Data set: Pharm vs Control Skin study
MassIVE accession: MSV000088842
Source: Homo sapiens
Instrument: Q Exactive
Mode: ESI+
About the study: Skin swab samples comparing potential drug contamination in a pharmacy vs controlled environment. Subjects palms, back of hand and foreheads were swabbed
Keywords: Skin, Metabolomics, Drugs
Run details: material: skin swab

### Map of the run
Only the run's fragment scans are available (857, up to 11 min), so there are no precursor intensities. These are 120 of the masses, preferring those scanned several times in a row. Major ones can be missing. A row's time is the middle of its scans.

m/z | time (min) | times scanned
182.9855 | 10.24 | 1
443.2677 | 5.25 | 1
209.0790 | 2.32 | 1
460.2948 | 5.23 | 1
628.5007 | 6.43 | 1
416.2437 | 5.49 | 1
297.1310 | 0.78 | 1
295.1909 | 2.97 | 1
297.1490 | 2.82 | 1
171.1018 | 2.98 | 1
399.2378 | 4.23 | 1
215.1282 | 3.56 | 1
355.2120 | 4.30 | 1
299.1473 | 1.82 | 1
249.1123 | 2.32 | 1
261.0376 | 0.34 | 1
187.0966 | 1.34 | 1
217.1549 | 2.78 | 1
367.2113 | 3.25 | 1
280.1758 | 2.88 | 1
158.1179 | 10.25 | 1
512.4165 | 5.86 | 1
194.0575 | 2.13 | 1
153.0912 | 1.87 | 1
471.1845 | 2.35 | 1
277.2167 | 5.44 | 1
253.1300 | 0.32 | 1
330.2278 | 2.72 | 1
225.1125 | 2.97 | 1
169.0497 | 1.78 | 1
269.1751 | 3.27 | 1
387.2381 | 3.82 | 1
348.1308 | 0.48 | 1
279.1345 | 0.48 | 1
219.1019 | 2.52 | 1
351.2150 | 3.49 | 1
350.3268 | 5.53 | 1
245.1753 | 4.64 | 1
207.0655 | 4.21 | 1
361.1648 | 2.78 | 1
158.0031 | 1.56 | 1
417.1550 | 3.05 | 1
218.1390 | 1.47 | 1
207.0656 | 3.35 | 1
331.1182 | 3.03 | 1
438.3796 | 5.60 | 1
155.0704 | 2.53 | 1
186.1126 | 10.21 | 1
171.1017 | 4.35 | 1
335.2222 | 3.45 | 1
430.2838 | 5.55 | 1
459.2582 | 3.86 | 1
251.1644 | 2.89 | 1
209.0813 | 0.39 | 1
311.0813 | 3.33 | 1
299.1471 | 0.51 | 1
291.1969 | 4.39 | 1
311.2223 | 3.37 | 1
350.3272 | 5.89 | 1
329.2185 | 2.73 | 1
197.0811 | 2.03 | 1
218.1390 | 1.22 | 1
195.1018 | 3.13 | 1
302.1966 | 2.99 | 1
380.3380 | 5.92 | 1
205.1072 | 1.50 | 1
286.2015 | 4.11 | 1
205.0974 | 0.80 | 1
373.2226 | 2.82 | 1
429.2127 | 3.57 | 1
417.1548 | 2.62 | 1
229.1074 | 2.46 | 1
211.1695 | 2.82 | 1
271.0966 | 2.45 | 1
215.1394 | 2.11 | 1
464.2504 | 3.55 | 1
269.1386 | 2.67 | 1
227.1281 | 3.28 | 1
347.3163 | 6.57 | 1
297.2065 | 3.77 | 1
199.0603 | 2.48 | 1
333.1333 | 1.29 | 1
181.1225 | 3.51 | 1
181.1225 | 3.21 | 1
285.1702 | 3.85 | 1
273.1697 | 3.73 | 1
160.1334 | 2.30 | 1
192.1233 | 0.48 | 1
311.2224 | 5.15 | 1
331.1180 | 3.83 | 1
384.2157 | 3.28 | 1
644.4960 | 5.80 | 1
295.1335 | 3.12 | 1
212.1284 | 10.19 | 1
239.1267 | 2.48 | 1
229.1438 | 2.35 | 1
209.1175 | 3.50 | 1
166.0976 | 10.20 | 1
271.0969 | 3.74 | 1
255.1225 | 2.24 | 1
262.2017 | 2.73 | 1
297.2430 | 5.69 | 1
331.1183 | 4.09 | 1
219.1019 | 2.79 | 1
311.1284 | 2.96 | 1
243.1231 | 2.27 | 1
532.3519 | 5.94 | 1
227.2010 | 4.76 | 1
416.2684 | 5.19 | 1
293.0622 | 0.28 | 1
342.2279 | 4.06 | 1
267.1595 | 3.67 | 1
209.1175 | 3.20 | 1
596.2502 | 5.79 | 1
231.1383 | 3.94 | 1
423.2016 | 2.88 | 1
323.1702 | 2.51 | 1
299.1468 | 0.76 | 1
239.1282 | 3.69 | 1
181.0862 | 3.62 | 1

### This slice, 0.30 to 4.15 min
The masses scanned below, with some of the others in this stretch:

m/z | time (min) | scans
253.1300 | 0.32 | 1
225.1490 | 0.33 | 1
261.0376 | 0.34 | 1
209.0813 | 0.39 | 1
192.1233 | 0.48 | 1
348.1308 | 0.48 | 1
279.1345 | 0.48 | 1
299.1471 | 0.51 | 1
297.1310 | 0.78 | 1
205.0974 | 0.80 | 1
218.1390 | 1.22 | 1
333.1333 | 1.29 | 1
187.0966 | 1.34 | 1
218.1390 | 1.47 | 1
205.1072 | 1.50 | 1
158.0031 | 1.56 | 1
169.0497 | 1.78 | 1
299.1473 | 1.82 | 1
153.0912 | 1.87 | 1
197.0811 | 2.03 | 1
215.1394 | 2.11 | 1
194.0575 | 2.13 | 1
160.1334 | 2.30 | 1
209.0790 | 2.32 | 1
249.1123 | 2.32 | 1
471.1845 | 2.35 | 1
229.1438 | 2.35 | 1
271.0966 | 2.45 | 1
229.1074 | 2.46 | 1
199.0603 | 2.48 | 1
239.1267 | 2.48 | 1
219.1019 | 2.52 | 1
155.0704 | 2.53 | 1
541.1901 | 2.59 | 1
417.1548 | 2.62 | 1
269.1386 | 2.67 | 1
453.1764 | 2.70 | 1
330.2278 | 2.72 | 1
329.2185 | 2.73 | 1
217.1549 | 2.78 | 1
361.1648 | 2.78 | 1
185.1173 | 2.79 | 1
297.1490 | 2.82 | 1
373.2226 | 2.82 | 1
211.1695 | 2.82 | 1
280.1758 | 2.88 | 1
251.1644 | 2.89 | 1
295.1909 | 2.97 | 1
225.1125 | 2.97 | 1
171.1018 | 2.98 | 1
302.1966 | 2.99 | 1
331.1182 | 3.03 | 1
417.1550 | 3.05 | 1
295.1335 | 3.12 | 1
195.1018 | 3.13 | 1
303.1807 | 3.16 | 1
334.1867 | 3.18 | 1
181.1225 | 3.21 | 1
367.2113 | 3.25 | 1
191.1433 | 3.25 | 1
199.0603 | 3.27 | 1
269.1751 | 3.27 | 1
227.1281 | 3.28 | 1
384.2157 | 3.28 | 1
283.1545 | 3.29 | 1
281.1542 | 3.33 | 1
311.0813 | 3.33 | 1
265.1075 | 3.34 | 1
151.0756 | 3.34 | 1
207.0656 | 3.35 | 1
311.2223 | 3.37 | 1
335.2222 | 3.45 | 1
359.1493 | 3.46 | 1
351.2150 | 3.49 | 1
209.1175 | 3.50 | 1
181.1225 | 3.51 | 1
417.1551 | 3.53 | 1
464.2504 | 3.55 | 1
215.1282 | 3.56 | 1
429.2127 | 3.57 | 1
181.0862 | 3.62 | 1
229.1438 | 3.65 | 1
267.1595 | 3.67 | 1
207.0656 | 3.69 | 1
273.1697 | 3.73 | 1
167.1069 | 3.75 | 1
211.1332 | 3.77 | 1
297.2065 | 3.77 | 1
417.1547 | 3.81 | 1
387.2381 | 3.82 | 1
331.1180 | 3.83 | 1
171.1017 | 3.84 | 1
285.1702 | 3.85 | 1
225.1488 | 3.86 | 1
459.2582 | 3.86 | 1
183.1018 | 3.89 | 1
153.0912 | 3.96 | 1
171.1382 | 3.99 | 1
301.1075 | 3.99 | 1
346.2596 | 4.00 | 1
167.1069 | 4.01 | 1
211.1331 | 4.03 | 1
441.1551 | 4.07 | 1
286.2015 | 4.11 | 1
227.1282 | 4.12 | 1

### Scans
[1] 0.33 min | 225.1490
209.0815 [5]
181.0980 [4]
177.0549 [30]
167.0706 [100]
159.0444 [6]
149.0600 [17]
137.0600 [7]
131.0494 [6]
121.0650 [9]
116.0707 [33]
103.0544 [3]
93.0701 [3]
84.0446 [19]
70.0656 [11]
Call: Small ions: 167.0706 C9H11O3+, 137.0600 C8H9O2+, 121.0650 C8H9O+.

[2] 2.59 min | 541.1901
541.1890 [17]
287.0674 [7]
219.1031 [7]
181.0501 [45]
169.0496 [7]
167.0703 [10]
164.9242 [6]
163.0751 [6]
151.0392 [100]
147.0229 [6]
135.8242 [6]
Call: C23H34NaO13+; most likely C23H34O13 as [M+Na]+. No structure assigned. Another ion of the same compound would help confirm this. Estimated probability 0.79.
Peak formulas, by exact mass:
- 541.1890 = C23H34NaO13+ precursor
- 181.0501 = C9H9O4+
- 169.0496 = C8H9O4+
- 167.0703 = C9H11O3+
- 163.0751 = C10H11O2+
- 151.0392 = C8H7O3+

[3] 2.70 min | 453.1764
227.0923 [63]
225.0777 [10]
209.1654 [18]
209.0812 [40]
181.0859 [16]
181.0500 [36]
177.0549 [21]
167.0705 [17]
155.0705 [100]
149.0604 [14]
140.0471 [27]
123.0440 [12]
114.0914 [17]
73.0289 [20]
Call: The ion is C22H29O10+. Estimated probability 1.00.
Peak formulas, by exact mass:
- 227.0923 = C11H15O5+
- 209.0812 = C11H13O4+
- 181.0859 = C10H13O3+
- 181.0500 = C9H9O4+
- 177.0549 = C10H9O3+
- 167.0705 = C9H11O3+
- 155.0705 = C8H11O3+
- 149.0604 = C9H9O2+
- 140.0471 = C7H8O3+•
- 123.0440 = C7H7O2+
- 73.0289 = C3H5O2+

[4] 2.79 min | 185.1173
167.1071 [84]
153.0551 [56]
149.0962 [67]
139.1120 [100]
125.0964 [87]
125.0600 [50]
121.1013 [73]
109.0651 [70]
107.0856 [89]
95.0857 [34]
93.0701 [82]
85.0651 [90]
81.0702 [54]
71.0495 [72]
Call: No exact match. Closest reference: 3-hydroxy-4-decenoic acid, CCCCCC=CC(O)CC(=O)O ([M+H-H2O]+ 169.1223), shifted by +15.9949 (+O). Ion formula C10H17O3+. The formula is firmer than the structure.
Peak formulas, by exact mass:
- 167.1071 = C10H15O2+ (H2O lost)
- 149.0962 = C10H13O+ (2 H2O lost)
- 139.1120 = C9H15O+ (CH2O2 lost)
- 125.0964 = C8H13O+ (C2H4O2 lost)
- 125.0600 = C7H9O2+ (C3H8O lost)
- 109.0651 = C7H9O+ (C3H8O2 lost)
- 107.0856 = C8H11+ (C2H6O3 lost)
- 95.0857 = C7H11+ (C3H6O3 lost)
- 93.0701 = C7H9+ (C3H8O3 lost)
- 85.0651 = C5H9O+
- 81.0702 = C6H9+
- 71.0495 = C4H7O+

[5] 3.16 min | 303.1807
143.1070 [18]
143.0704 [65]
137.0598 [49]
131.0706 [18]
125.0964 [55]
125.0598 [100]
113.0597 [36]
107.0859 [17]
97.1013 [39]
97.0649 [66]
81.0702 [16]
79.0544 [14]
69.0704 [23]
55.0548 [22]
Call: The ion is C15H27O6+. Estimated probability 0.99.
Peak formulas, by exact mass:
- 143.1070 = C8H15O2+
- 143.0704 = C7H11O3+
- 137.0598 = C8H9O2+
- 131.0706 = C6H11O3+
- 125.0964 = C8H13O+
- 125.0598 = C7H9O2+
- 113.0597 = C6H9O2+
- 107.0859 = C8H11+
- 97.1013 = C7H13+
- 97.0649 = C6H9O+
- 81.0702 = C6H9+
- 79.0544 = C6H7+
- 69.0704 = C5H9+
- 55.0548 = C4H7+

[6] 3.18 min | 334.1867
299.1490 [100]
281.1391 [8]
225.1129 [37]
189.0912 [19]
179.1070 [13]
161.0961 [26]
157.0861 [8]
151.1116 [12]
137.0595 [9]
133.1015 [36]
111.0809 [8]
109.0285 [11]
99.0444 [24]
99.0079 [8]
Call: Tentatively the lipid MG 12:3;O3 (C15H24O7, [M+NH4]+). Estimated probability 0.76.
Peak formulas, by exact mass:
- 299.1490 = C15H23O6+ (H2O + NH3 lost)
- 281.1391 = C15H21O5+ (2 H2O + NH3 lost)
- 225.1129 = C12H17O4+
- 189.0912 = C12H13O2+
- 179.1070 = C11H15O2+
- 161.0961 = C11H13O+
- 157.0861 = C8H13O3+
- 151.1116 = C10H15O+
- 137.0595 = C8H9O2+
- 133.1015 = C10H13+
- 111.0809 = C7H11O+
- 109.0285 = C6H5O2+
- 99.0444 = C5H7O2+
- 99.0079 = C4H3O3+

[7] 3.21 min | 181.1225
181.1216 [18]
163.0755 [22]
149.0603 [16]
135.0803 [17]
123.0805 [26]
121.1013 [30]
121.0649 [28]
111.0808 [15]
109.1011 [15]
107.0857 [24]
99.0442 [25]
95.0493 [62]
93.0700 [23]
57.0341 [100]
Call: The ion is C11H17O2+. May be an in-source fragment. Estimated probability 0.99.
Peak formulas, by exact mass:
- 181.1216 = C11H17O2+ precursor
- 135.0803 = C9H11O+ (C2H6O lost)
- 121.1013 = C9H13+ (C2H4O2 lost)
- 121.0649 = C8H9O+ (C3H8O lost)
- 111.0808 = C7H11O+ (C4H6O lost)
- 109.1011 = C8H13+ (C3H4O2 lost)
- 107.0857 = C8H11+ (C3H6O2 lost)
- 99.0442 = C5H7O2+ (C6H10 lost)
- 95.0493 = C6H7O+ (C5H10O lost)
- 93.0700 = C7H9+ (C4H8O2 lost)
- 57.0341 = C3H5O+

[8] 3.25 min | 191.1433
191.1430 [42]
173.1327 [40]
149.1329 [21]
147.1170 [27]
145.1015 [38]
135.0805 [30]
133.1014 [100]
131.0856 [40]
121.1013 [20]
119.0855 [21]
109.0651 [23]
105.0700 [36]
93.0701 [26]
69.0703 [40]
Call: The ion is C13H19O+. May be an in-source fragment. Estimated probability 1.00.
Peak formulas, by exact mass:
- 191.1430 = C13H19O+ precursor
- 173.1327 = C13H17+ (H2O lost)
- 149.1329 = C11H17+ (C2H2O lost)
- 147.1170 = C11H15+ (C2H4O lost)
- 145.1015 = C11H13+ (C2H6O lost)
- 135.0805 = C9H11O+ (C4H8 lost)
- 133.1014 = C10H13+ (C3H6O lost)
- 131.0856 = C10H11+ (C3H8O lost)
- 121.1013 = C9H13+ (C4H6O lost)
- 119.0855 = C9H11+ (C4H8O lost)
- 109.0651 = C7H9O+ (C6H10 lost)
- 105.0700 = C8H9+ (C5H10O lost)
- 93.0701 = C7H9+ (C6H10O lost)
- 69.0703 = C5H9+

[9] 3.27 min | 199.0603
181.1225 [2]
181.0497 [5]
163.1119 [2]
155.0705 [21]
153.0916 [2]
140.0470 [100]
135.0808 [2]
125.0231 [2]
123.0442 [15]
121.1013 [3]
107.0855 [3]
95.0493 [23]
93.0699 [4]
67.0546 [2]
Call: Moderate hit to Syringic acid, COc1cc(C(=O)O)cc(OC)c1O; C9H10O5 as [M+H]+. The formula is firmer than the structure.
Peak formulas, by exact mass:
- 181.0497 = C9H9O4+ (H2O lost)
- 155.0705 = C8H11O3+ (CO2 lost)
- 140.0470 = C7H8O3+•
- 125.0231 = C6H5O3+ (C3H6O2 lost)
- 123.0442 = C7H7O2+ (C2H4O3 lost)
- 95.0493 = C6H7O+
- 67.0546 = C5H7+

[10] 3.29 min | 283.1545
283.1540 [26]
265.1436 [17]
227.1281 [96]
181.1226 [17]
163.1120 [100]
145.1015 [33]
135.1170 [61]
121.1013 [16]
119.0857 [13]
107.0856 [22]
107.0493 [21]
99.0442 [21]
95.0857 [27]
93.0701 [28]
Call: The ion is C15H23O5+. Estimated probability 1.00.
Peak formulas, by exact mass:
- 283.1540 = C15H23O5+ precursor
- 265.1436 = C15H21O4+ (H2O lost)
- 227.1281 = C12H19O4+ (C3H4O lost)
- 181.1226 = C11H17O2+
- 163.1120 = C11H15O+
- 145.1015 = C11H13+
- 135.1170 = C10H15+
- 121.1013 = C9H13+
- 119.0857 = C9H11+
- 107.0856 = C8H11+
- 107.0493 = C7H7O+
- 99.0442 = C5H7O2+
- 95.0857 = C7H11+
- 93.0701 = C7H9+

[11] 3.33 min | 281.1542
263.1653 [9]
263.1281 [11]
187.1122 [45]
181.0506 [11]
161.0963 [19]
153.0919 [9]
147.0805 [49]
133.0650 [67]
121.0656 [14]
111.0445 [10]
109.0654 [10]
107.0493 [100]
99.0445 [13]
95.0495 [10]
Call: The ion is C19H21O2+. Estimated probability 0.98.
Peak formulas, by exact mass:
- 187.1122 = C13H15O+ (C6H6O lost)
- 161.0963 = C11H13O+
- 153.0919 = C9H13O2+
- 147.0805 = C10H11O+
- 133.0650 = C9H9O+
- 121.0656 = C8H9O+
- 111.0445 = C6H7O2+
- 109.0654 = C7H9O+
- 107.0493 = C7H7O+
- 99.0445 = C5H7O2+
- 95.0495 = C6H7O+

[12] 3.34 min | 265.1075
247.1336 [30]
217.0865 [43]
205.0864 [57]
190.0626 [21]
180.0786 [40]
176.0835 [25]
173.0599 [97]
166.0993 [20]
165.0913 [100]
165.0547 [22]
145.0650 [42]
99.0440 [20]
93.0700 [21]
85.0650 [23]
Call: The ion is C14H17O5+. Estimated probability 0.98.
Peak formulas, by exact mass:
- 217.0865 = C13H13O3+ (CH4O2 lost)
- 205.0864 = C12H13O3+ (C2H4O2 lost)
- 190.0626 = C11H10O3+•
- 180.0786 = C10H12O3+•
- 176.0835 = C11H12O2+•
- 173.0599 = C11H9O2+ (C3H8O3 lost)
- 166.0993 = C10H14O2+•
- 165.0913 = C10H13O2+
- 165.0547 = C9H9O3+
- 145.0650 = C10H9O+
- 99.0440 = C5H7O2+
- 93.0700 = C7H9+
- 85.0650 = C5H9O+

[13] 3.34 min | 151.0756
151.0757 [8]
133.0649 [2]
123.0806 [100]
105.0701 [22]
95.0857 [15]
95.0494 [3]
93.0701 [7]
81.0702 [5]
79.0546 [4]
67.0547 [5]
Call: The ion is C9H11O2+. Estimated probability 1.00.
Peak formulas, by exact mass:
- 151.0757 = C9H11O2+ precursor
- 105.0701 = C8H9+ (CH2O2 lost)
- 95.0857 = C7H11+ (C2O2 lost)
- 93.0701 = C7H9+ (C2H2O2 lost)
- 81.0702 = C6H9+ (C3H2O2 lost)
- 79.0546 = C6H7+ (C3H4O2 lost)
- 67.0547 = C5H7+ (C4H4O2 lost)

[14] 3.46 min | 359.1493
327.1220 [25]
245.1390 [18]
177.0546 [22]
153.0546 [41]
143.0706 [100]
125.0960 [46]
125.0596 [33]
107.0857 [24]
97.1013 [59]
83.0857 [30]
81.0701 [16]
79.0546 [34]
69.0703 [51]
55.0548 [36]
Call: The ion is C20H23O6+. Estimated probability 0.98.
Peak formulas, by exact mass:
- 177.0546 = C10H9O3+
- 153.0546 = C8H9O3+
- 143.0706 = C7H11O3+
- 125.0960 = C8H13O+
- 125.0596 = C7H9O2+
- 107.0857 = C8H11+
- 97.1013 = C7H13+
- 83.0857 = C6H11+
- 81.0701 = C6H9+
- 79.0546 = C6H7+
- 69.0703 = C5H9+
- 55.0548 = C4H7+

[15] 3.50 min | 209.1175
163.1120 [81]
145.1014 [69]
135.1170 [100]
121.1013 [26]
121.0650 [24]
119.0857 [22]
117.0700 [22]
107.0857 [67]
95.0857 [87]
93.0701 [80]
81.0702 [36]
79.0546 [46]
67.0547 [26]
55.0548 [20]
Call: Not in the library, but it fragments like Dihydroactinidiolide (CC1(C)CCCC2(C)OC(=O)C=C12) offset by +27.9949 = +CO. So [M+H]+ of C12H16O3. Treat the relationship as a lead only.
Peak formulas, by exact mass:
- 163.1120 = C11H15O+ (CH2O2 lost)
- 145.1014 = C11H13+ (CH2O2 + H2O lost)
- 135.1170 = C10H15+ (C2H2O3 lost)
- 121.1013 = C9H13+ (C3H4O3 lost)
- 121.0650 = C8H9O+ (C4H8O2 lost)
- 119.0857 = C9H11+ (C3H6O3 lost)
- 117.0700 = C9H9+ (C3H8O3 lost)
- 107.0857 = C8H11+
- 95.0857 = C7H11+
- 93.0701 = C7H9+
- 81.0702 = C6H9+
- 79.0546 = C6H7+
- 67.0547 = C5H7+
- 55.0548 = C4H7+

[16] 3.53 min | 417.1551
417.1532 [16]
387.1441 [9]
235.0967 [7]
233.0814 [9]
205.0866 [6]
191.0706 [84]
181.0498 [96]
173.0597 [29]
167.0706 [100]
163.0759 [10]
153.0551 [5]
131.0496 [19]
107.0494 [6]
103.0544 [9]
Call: The ion is C22H25O8+. Estimated probability 0.97.
Peak formulas, by exact mass:
- 417.1532 = C22H25O8+ precursor
- 387.1441 = C21H23O7+ (CH2O lost)
- 235.0967 = C13H15O4+
- 233.0814 = C13H13O4+
- 205.0866 = C12H13O3+
- 191.0706 = C11H11O3+
- 181.0498 = C9H9O4+
- 173.0597 = C11H9O2+
- 167.0706 = C9H11O3+
- 163.0759 = C10H11O2+
- 153.0551 = C8H9O3+
- 131.0496 = C9H7O+
- 107.0494 = C7H7O+
- 103.0544 = C8H7+

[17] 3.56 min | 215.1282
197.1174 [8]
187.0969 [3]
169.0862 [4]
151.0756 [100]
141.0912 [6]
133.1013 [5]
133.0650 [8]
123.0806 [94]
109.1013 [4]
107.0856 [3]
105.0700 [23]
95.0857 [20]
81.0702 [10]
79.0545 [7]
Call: The ion is C11H19O4+. May be an in-source fragment. Estimated probability 1.00.
Peak formulas, by exact mass:
- 197.1174 = C11H17O3+ (H2O lost)
- 151.0756 = C9H11O2+
- 141.0912 = C8H13O2+ (C3H6O2 lost)
- 133.1013 = C10H13+
- 133.0650 = C9H9O+
- 105.0700 = C8H9+
- 95.0857 = C7H11+
- 81.0702 = C6H9+
- 79.0545 = C6H7+

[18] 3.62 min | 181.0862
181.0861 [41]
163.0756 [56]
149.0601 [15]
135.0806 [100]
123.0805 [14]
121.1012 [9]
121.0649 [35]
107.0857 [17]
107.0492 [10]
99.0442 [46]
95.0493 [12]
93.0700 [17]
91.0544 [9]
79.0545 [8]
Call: The ion is C10H13O3+. Estimated probability 1.00.
Peak formulas, by exact mass:
- 181.0861 = C10H13O3+ precursor
- 163.0756 = C10H11O2+ (H2O lost)
- 149.0601 = C9H9O2+ (CH4O lost)
- 135.0806 = C9H11O+ (CH2O2 lost)
- 121.0649 = C8H9O+ (C2H4O2 lost)
- 107.0857 = C8H11+ (C2H2O3 lost)
- 107.0492 = C7H7O+ (C3H6O2 lost)
- 99.0442 = C5H7O2+ (C5H6O lost)
- 95.0493 = C6H7O+ (C4H6O2 lost)
- 93.0700 = C7H9+ (C3H4O3 lost)
- 91.0544 = C7H7+ (C3H6O3 lost)
- 79.0545 = C6H7+

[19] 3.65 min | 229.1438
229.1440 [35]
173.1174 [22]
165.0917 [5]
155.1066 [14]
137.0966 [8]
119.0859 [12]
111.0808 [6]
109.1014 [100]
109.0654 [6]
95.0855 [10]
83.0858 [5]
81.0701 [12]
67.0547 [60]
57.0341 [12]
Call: C12H21O4+; most likely C12H20O4 as [M+H]+. No structure assigned. Estimated probability 0.95.
Peak formulas, by exact mass:
- 229.1440 = C12H21O4+ precursor
- 173.1174 = C9H17O3+ (C3H4O lost)
- 165.0917 = C10H13O2+
- 155.1066 = C9H15O2+ (C3H6O2 lost)
- 137.0966 = C9H13O+ (C3H8O3 lost)
- 119.0859 = C9H11+
- 111.0808 = C7H11O+
- 109.1014 = C8H13+
- 109.0654 = C7H9O+
- 95.0855 = C7H11+
- 83.0858 = C6H11+
- 81.0701 = C6H9+
- 67.0547 = C5H7+
- 57.0341 = C3H5O+

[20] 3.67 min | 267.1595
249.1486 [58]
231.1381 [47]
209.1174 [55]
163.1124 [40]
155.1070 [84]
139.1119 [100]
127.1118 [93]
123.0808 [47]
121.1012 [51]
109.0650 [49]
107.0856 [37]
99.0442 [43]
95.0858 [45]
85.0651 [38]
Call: The ion is C15H23O4+. Estimated probability 1.00.
Peak formulas, by exact mass:
- 249.1486 = C15H21O3+ (H2O lost)
- 231.1381 = C15H19O2+ (2 H2O lost)
- 209.1174 = C12H17O3+ (C3H6O lost)
- 163.1124 = C11H15O+
- 155.1070 = C9H15O2+
- 139.1119 = C9H15O+
- 127.1118 = C8H15O+
- 121.1012 = C9H13+
- 109.0650 = C7H9O+
- 107.0856 = C8H11+
- 99.0442 = C5H7O2+
- 95.0858 = C7H11+
- 85.0651 = C5H9O+

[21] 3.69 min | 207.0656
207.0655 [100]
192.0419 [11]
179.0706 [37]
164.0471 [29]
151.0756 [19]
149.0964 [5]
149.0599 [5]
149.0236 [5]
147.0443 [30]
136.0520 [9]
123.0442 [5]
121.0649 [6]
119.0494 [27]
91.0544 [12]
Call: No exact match. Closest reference: 3,4-Dimethoxycinnamic acid, COc1ccc(C=CC(=O)O)cc1OC ([M+H-H2O]+ 191.0703), shifted by +15.9949 (+O). Ion formula C11H11O4+. The formula is firmer than the structure.
Peak formulas, by exact mass:
- 207.0655 = C11H11O4+ precursor
- 192.0419 = C10H8O4+•
- 179.0706 = C10H11O3+ (CO lost)
- 164.0471 = C9H8O3+•
- 151.0756 = C9H11O2+ (C2O2 lost)
- 149.0599 = C9H9O2+ (C2H2O2 lost)
- 149.0236 = C8H5O3+ (C3H6O lost)
- 147.0443 = C9H7O2+ (C2H4O2 lost)
- 136.0520 = C8H8O2+•
- 123.0442 = C7H7O2+ (C4H4O2 lost)
- 121.0649 = C8H9O+ (C3H2O3 lost)
- 119.0494 = C8H7O+ (C3H4O3 lost)
- 91.0544 = C7H7+

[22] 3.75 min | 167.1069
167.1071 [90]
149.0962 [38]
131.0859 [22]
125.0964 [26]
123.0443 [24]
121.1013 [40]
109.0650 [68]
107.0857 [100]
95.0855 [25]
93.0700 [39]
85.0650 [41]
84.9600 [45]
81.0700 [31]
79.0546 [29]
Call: The ion is C10H15O2+. Estimated probability 1.00.
Peak formulas, by exact mass:
- 167.1071 = C10H15O2+ precursor
- 149.0962 = C10H13O+ (H2O lost)
- 131.0859 = C10H11+ (2 H2O lost)
- 125.0964 = C8H13O+ (C2H2O lost)
- 123.0443 = C7H7O2+ (C3H8 lost)
- 121.1013 = C9H13+ (CH2O2 lost)
- 109.0650 = C7H9O+ (C3H6O lost)
- 107.0857 = C8H11+ (C2H4O2 lost)
- 95.0855 = C7H11+ (C3H4O2 lost)
- 93.0700 = C7H9+ (C3H6O2 lost)
- 85.0650 = C5H9O+ (C5H6O lost)
- 81.0700 = C6H9+ (C4H6O2 lost)
- 79.0546 = C6H7+ (C4H8O2 lost)

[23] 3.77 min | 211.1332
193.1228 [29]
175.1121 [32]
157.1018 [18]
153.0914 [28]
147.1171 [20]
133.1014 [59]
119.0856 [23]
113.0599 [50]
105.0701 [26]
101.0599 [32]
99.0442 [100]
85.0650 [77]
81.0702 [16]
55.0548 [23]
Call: The ion is C12H19O3+. Estimated probability 1.00.
Peak formulas, by exact mass:
- 193.1228 = C12H17O2+ (H2O lost)
- 175.1121 = C12H15O+ (2 H2O lost)
- 157.1018 = C12H13+ (3 H2O lost)
- 153.0914 = C9H13O2+ (C3H6O lost)
- 147.1171 = C11H15+ (CH2O2 + H2O lost)
- 133.1014 = C10H13+ (C2H6O3 lost)
- 119.0856 = C9H11+ (C3H8O3 lost)
- 113.0599 = C6H9O2+ (C6H10O lost)
- 105.0701 = C8H9+
- 101.0599 = C5H9O2+
- 99.0442 = C5H7O2+
- 85.0650 = C5H9O+
- 81.0702 = C6H9+
- 55.0548 = C4H7+

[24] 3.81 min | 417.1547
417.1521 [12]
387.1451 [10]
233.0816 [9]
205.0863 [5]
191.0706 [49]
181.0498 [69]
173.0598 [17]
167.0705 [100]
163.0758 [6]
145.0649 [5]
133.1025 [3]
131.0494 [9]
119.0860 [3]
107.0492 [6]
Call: The ion is C22H25O8+. Estimated probability 1.00.
Peak formulas, by exact mass:
- 417.1521 = C22H25O8+ precursor
- 387.1451 = C21H23O7+ (CH2O lost)
- 233.0816 = C13H13O4+
- 205.0863 = C12H13O3+
- 191.0706 = C11H11O3+
- 181.0498 = C9H9O4+
- 173.0598 = C11H9O2+
- 167.0705 = C9H11O3+
- 163.0758 = C10H11O2+
- 145.0649 = C10H9O+
- 131.0494 = C9H7O+
- 107.0492 = C7H7O+

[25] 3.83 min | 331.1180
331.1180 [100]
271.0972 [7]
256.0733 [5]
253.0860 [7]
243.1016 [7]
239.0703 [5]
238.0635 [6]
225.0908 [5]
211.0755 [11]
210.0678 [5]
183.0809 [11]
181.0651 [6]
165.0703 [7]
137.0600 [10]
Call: C18H19O6+; most likely C18H18O6 as [M+H]+. No structure assigned. Estimated probability 0.74.
Peak formulas, by exact mass:
- 331.1180 = C18H19O6+ precursor
- 271.0972 = C16H15O4+ (C2H4O2 lost)
- 256.0733 = C15H12O4+•
- 253.0860 = C16H13O3+ (C2H6O3 lost)
- 243.1016 = C15H15O3+ (C3H4O3 lost)
- 239.0703 = C15H11O3+ (C3H8O3 lost)
- 238.0635 = C15H10O3+•
- 225.0908 = C15H13O2+
- 211.0755 = C14H11O2+
- 210.0678 = C14H10O2+•
- 183.0809 = C13H11O+
- 181.0651 = C13H9O+
- 165.0703 = C13H9+
- 137.0600 = C8H9O2+

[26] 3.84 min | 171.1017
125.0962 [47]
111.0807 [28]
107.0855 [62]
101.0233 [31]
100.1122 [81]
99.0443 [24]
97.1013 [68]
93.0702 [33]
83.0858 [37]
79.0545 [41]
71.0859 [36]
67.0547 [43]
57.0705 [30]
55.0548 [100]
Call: The ion is C9H15O3+. Estimated probability 0.99.
Peak formulas, by exact mass:
- 125.0962 = C8H13O+ (CH2O2 lost)
- 111.0807 = C7H11O+ (C2H4O2 lost)
- 107.0855 = C8H11+ (CH2O2 + H2O lost)
- 101.0233 = C4H5O3+ (C5H10 lost)
- 99.0443 = C5H7O2+ (C4H8O lost)
- 97.1013 = C7H13+ (C2H2O3 lost)
- 93.0702 = C7H9+ (C2H6O3 lost)
- 83.0858 = C6H11+ (C3H4O3 lost)
- 79.0545 = C6H7+ (C3H8O3 lost)
- 71.0859 = C5H11+
- 67.0547 = C5H7+
- 57.0705 = C4H9+
- 55.0548 = C4H7+

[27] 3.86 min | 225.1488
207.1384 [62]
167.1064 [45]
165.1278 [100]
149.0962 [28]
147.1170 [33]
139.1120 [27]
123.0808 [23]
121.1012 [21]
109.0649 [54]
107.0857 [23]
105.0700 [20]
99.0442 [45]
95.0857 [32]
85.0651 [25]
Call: The ion is C13H21O3+. Estimated probability 1.00.
Peak formulas, by exact mass:
- 207.1384 = C13H19O2+ (H2O lost)
- 167.1064 = C10H15O2+ (C3H6O lost)
- 165.1278 = C11H17O+ (C2H4O2 lost)
- 149.0962 = C10H13O+ (C3H8O2 lost)
- 147.1170 = C11H15+ (C2H6O3 lost)
- 139.1120 = C9H15O+ (C4H6O2 lost)
- 121.1012 = C9H13+
- 109.0649 = C7H9O+
- 107.0857 = C8H11+
- 105.0700 = C8H9+
- 99.0442 = C5H7O2+
- 95.0857 = C7H11+
- 85.0651 = C5H9O+

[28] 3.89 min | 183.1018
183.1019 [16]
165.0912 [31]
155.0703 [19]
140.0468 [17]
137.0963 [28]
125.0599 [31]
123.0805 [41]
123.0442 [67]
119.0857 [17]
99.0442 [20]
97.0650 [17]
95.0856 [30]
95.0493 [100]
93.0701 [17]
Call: The ion is C10H15O3+. Estimated probability 1.00.
Peak formulas, by exact mass:
- 183.1019 = C10H15O3+ precursor
- 165.0912 = C10H13O2+ (H2O lost)
- 155.0703 = C8H11O3+ (C2H4 lost)
- 140.0468 = C7H8O3+•
- 137.0963 = C9H13O+ (CH2O2 lost)
- 125.0599 = C7H9O2+ (C3H6O lost)
- 123.0442 = C7H7O2+ (C3H8O lost)
- 119.0857 = C9H11+ (CH2O2 + H2O lost)
- 99.0442 = C5H7O2+ (C5H8O lost)
- 97.0650 = C6H9O+ (C4H6O2 lost)
- 95.0856 = C7H11+ (C3H4O3 lost)
- 95.0493 = C6H7O+ (C4H8O2 lost)
- 93.0701 = C7H9+ (C3H6O3 lost)

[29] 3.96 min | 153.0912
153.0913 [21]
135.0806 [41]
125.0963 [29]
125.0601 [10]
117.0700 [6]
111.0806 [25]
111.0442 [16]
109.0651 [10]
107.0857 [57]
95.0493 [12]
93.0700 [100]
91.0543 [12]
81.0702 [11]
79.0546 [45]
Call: The ion is C9H13O2+. Estimated probability 1.00.
Peak formulas, by exact mass:
- 153.0913 = C9H13O2+ precursor
- 135.0806 = C9H11O+ (H2O lost)
- 125.0963 = C8H13O+ (CO lost)
- 125.0601 = C7H9O2+ (C2H4 lost)
- 117.0700 = C9H9+ (2 H2O lost)
- 111.0806 = C7H11O+ (C2H2O lost)
- 111.0442 = C6H7O2+ (C3H6 lost)
- 109.0651 = C7H9O+ (C2H4O lost)
- 107.0857 = C8H11+ (CH2O2 lost)
- 95.0493 = C6H7O+ (C3H6O lost)
- 93.0700 = C7H9+ (C2H4O2 lost)
- 91.0543 = C7H7+ (C2H6O2 lost)
- 81.0702 = C6H9+ (C3H4O2 lost)
- 79.0546 = C6H7+ (C3H6O2 lost)

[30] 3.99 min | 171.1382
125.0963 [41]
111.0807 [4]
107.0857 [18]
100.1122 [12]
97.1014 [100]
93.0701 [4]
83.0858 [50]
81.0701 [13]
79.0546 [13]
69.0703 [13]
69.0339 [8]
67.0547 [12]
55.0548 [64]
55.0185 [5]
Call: The ion is C10H19O2+. May be an in-source fragment. Estimated probability 1.00.
Peak formulas, by exact mass:
- 125.0963 = C8H13O+ (C2H6O lost)
- 111.0807 = C7H11O+ (C3H8O lost)
- 107.0857 = C8H11+
- 97.1014 = C7H13+ (C3H6O2 lost)
- 93.0701 = C7H9+
- 83.0858 = C6H11+ (C4H8O2 lost)
- 81.0701 = C6H9+ (C4H10O2 lost)
- 79.0546 = C6H7+
- 69.0703 = C5H9+
- 69.0339 = C4H5O+
- 67.0547 = C5H7+
- 55.0548 = C4H7+
- 55.0185 = C3H3O+

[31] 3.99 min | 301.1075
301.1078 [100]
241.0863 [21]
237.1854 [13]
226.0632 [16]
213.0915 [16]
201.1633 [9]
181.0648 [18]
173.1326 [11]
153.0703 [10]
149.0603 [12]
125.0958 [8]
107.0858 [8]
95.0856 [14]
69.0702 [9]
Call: The ion is C17H17O5+. Estimated probability 0.99.
Structure candidates for C17H16O5 [M+H]+, most likely first:
- COc1cc(C=Cc2cc(C=O)c(O)c(OC)c2)ccc1O, p=0.21
- Pterolinus A, COc1ccc(-c2c(C)oc3cc(OC)c(O)cc23)cc1O, p=0.08
- COc1ccc(C=Cc2cc(OC)c3c(c2)OCO3)cc1O, p=0.06
- Dehydromelanoxin, COc1ccc(-c2oc3cc(OC)c(O)cc3c2C)cc1O, p=0.05
- COc1cc(C=Cc2cc(C=O)cc(OC)c2O)ccc1O (in silico), p=0.04
- other, p=0.56
Peak formulas, by exact mass:
- 301.1078 = C17H17O5+ precursor
- 241.0863 = C15H13O3+ (C2H4O2 lost)
- 226.0632 = C14H10O3+•
- 213.0915 = C14H13O2+ (C3H4O3 lost)
- 181.0648 = C13H9O+
- 153.0703 = C12H9+
- 149.0603 = C9H9O2+
- 107.0858 = C8H11+
- 95.0856 = C7H11+
- 69.0702 = C5H9+

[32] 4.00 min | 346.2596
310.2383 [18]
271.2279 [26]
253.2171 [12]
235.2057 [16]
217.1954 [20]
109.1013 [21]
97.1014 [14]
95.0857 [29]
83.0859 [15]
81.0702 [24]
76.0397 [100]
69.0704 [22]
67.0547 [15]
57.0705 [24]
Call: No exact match. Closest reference: 3-hydroxyhexadecanoyl glycine, CCCCCCCCCCCCCC(O)CC(=O)NCC(=O)O ([M+H-H2O]+ 312.2533), shifted by +34.0055 (+H2O2). Ion formula C18H36NO5+. Treat the relationship as a lead only.
Peak formulas, by exact mass:
- 271.2279 = C16H31O3+ (C2H5NO2 lost)
- 253.2171 = C16H29O2+ (C2H7NO3 lost)
- 109.1013 = C8H13+
- 97.1014 = C7H13+
- 95.0857 = C7H11+
- 83.0859 = C6H11+
- 81.0702 = C6H9+
- 76.0397 = C2H6NO2+
- 69.0704 = C5H9+
- 67.0547 = C5H7+
- 57.0705 = C4H9+

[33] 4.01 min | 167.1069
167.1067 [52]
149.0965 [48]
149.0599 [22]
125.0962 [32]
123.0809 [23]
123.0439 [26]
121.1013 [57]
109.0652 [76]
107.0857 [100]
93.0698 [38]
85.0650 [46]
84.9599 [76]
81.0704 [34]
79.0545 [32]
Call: The ion is C10H15O2+. Estimated probability 1.00.
Peak formulas, by exact mass:
- 167.1067 = C10H15O2+ precursor
- 149.0965 = C10H13O+ (H2O lost)
- 125.0962 = C8H13O+ (C2H2O lost)
- 123.0439 = C7H7O2+ (C3H8 lost)
- 121.1013 = C9H13+ (CH2O2 lost)
- 109.0652 = C7H9O+ (C3H6O lost)
- 107.0857 = C8H11+ (C2H4O2 lost)
- 93.0698 = C7H9+ (C3H6O2 lost)
- 85.0650 = C5H9O+ (C5H6O lost)
- 81.0704 = C6H9+ (C4H6O2 lost)
- 79.0545 = C6H7+ (C4H8O2 lost)

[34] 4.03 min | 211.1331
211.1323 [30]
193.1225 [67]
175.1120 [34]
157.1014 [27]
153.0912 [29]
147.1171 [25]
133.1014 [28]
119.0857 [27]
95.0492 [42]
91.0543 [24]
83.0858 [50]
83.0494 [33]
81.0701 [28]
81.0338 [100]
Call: The ion is C12H19O3+. Estimated probability 1.00.
Peak formulas, by exact mass:
- 211.1323 = C12H19O3+ precursor
- 193.1225 = C12H17O2+ (H2O lost)
- 175.1120 = C12H15O+ (2 H2O lost)
- 157.1014 = C12H13+ (3 H2O lost)
- 153.0912 = C9H13O2+ (C3H6O lost)
- 147.1171 = C11H15+ (CH2O2 + H2O lost)
- 133.1014 = C10H13+ (C2H6O3 lost)
- 119.0857 = C9H11+ (C3H8O3 lost)
- 95.0492 = C6H7O+
- 91.0543 = C7H7+
- 83.0858 = C6H11+
- 83.0494 = C5H7O+
- 81.0701 = C6H9+
- 81.0338 = C5H5O+

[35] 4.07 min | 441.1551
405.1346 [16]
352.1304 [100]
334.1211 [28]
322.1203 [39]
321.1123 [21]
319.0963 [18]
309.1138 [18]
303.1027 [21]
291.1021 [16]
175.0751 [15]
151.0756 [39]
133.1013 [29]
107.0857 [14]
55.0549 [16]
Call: Ion formula probably C24H25O8+. Estimated probability 0.56.
Peak formulas, by exact mass:
- 405.1346 = C24H21O6+ (2 H2O lost)
- 352.1304 = C21H20O5+•
- 334.1211 = C21H18O4+•
- 322.1203 = C20H18O4+•
- 321.1123 = C20H17O4+
- 319.0963 = C20H15O4+
- 303.1027 = C20H15O3+
- 291.1021 = C19H15O3+
- 175.0751 = C11H11O2+
- 151.0756 = C9H11O2+
- 133.1013 = C10H13+
- 107.0857 = C8H11+
- 55.0549 = C4H7+

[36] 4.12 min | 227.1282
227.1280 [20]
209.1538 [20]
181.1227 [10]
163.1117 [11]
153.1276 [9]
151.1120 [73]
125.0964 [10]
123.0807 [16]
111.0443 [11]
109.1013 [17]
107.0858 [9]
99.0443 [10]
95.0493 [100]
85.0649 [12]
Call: The ion is C12H19O4+. Estimated probability 0.99.
Peak formulas, by exact mass:
- 227.1280 = C12H19O4+ precursor
- 181.1227 = C11H17O2+ (CH2O2 lost)
- 163.1117 = C11H15O+ (CH2O2 + H2O lost)
- 153.1276 = C10H17O+ (C2H2O3 lost)
- 151.1120 = C10H15O+ (C2H4O3 lost)
- 125.0964 = C8H13O+
- 111.0443 = C6H7O2+
- 109.1013 = C8H13+
- 107.0858 = C8H11+
- 99.0443 = C5H7O2+
- 95.0493 = C6H7O+
- 85.0649 = C5H9O+

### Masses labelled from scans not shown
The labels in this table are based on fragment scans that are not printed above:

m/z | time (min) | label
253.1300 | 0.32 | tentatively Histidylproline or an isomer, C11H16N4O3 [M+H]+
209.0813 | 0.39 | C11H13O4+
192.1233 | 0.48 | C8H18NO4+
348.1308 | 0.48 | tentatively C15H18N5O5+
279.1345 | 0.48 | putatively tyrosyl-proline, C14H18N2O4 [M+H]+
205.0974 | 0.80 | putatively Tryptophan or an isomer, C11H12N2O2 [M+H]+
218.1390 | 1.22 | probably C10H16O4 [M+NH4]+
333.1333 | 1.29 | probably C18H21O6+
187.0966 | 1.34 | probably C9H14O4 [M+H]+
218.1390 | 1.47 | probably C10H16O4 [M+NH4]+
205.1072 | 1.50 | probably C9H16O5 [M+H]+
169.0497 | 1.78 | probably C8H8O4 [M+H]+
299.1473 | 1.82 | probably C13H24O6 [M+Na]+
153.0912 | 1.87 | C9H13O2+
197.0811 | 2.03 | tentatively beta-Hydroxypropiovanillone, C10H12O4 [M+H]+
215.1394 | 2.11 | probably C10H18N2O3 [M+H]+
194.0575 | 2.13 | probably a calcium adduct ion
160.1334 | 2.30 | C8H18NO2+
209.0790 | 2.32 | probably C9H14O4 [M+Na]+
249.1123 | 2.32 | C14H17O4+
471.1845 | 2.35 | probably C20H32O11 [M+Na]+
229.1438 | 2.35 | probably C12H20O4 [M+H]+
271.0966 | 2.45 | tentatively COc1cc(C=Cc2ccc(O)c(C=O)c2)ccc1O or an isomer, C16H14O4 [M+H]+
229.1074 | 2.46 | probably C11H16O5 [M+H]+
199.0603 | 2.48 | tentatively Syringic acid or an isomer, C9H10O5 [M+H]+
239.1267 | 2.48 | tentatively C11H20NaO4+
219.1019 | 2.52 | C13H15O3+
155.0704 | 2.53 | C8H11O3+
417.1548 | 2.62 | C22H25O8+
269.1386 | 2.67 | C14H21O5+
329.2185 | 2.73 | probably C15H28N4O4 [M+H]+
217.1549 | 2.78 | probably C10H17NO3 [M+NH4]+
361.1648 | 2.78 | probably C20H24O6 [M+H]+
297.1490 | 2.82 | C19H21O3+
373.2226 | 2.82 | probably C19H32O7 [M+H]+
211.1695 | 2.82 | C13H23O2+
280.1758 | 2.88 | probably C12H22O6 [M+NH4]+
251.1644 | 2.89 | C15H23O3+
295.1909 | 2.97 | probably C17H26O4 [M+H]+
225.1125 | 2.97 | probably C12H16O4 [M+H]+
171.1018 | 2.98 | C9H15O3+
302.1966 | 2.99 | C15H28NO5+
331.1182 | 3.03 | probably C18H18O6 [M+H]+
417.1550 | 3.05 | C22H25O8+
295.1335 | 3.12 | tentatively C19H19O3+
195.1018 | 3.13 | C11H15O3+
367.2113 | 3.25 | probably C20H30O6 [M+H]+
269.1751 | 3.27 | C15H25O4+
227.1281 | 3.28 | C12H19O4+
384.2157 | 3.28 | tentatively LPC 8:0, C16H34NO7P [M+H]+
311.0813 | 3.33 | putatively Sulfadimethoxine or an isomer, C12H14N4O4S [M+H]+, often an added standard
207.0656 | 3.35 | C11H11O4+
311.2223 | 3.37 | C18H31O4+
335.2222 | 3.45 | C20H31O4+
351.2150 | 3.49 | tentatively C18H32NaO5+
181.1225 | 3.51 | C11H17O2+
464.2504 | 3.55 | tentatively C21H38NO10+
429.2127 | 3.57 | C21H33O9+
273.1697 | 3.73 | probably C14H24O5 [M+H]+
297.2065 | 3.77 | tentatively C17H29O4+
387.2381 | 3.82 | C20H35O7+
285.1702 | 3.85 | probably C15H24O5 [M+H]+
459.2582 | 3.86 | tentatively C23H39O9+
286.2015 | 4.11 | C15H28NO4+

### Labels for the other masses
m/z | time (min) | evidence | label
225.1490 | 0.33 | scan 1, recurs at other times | not assigned (perhaps background, or a peak's tail)
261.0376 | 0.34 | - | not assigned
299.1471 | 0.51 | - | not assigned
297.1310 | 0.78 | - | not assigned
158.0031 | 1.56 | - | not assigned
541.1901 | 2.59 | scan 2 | probably C23H34O13 [M+Na]+
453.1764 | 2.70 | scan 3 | C22H29O10+
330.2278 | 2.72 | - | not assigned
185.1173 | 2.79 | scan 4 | C10H17O3+
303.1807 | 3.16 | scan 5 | C15H27O6+
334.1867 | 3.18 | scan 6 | tentatively MG 12:3;O3, C15H24O7 [M+NH4]+
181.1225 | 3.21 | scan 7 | C11H17O2+
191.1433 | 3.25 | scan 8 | C13H19O+
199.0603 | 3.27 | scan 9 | tentatively Syringic acid or an isomer, C9H10O5 [M+H]+
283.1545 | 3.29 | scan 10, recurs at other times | C15H23O5+ (perhaps background, or a peak's tail)
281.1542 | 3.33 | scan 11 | C19H21O2+
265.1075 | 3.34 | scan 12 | C14H17O5+
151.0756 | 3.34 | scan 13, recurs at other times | C9H11O2+ (perhaps background, or a peak's tail)
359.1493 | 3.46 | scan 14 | C20H23O6+
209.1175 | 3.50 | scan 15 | probably C12H16O3 [M+H]+
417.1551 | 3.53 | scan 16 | C22H25O8+
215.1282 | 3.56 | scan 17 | C11H19O4+
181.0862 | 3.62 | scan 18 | C10H13O3+
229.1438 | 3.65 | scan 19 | probably C12H20O4 [M+H]+
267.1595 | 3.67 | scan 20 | C15H23O4+
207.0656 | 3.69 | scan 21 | C11H11O4+
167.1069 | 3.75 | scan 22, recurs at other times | C10H15O2+ (perhaps background, or a peak's tail)
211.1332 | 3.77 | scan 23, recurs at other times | C12H19O3+ (perhaps background, or a peak's tail)
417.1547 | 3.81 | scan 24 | C22H25O8+
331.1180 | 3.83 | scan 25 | probably C18H18O6 [M+H]+
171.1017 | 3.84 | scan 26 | C9H15O3+
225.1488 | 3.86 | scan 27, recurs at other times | C13H21O3+ (perhaps background, or a peak's tail)
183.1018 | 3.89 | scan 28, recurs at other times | C10H15O3+ (perhaps background, or a peak's tail)
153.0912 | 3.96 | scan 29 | C9H13O2+
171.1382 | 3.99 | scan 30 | C10H19O2+
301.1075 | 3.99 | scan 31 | C17H17O5+
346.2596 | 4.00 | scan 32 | C18H36NO5+
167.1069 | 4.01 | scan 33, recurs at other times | C10H15O2+ (perhaps background, or a peak's tail)
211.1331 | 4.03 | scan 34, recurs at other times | C12H19O3+ (perhaps background, or a peak's tail)
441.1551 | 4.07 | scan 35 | tentatively C24H25O8+
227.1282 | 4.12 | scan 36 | C12H19O4+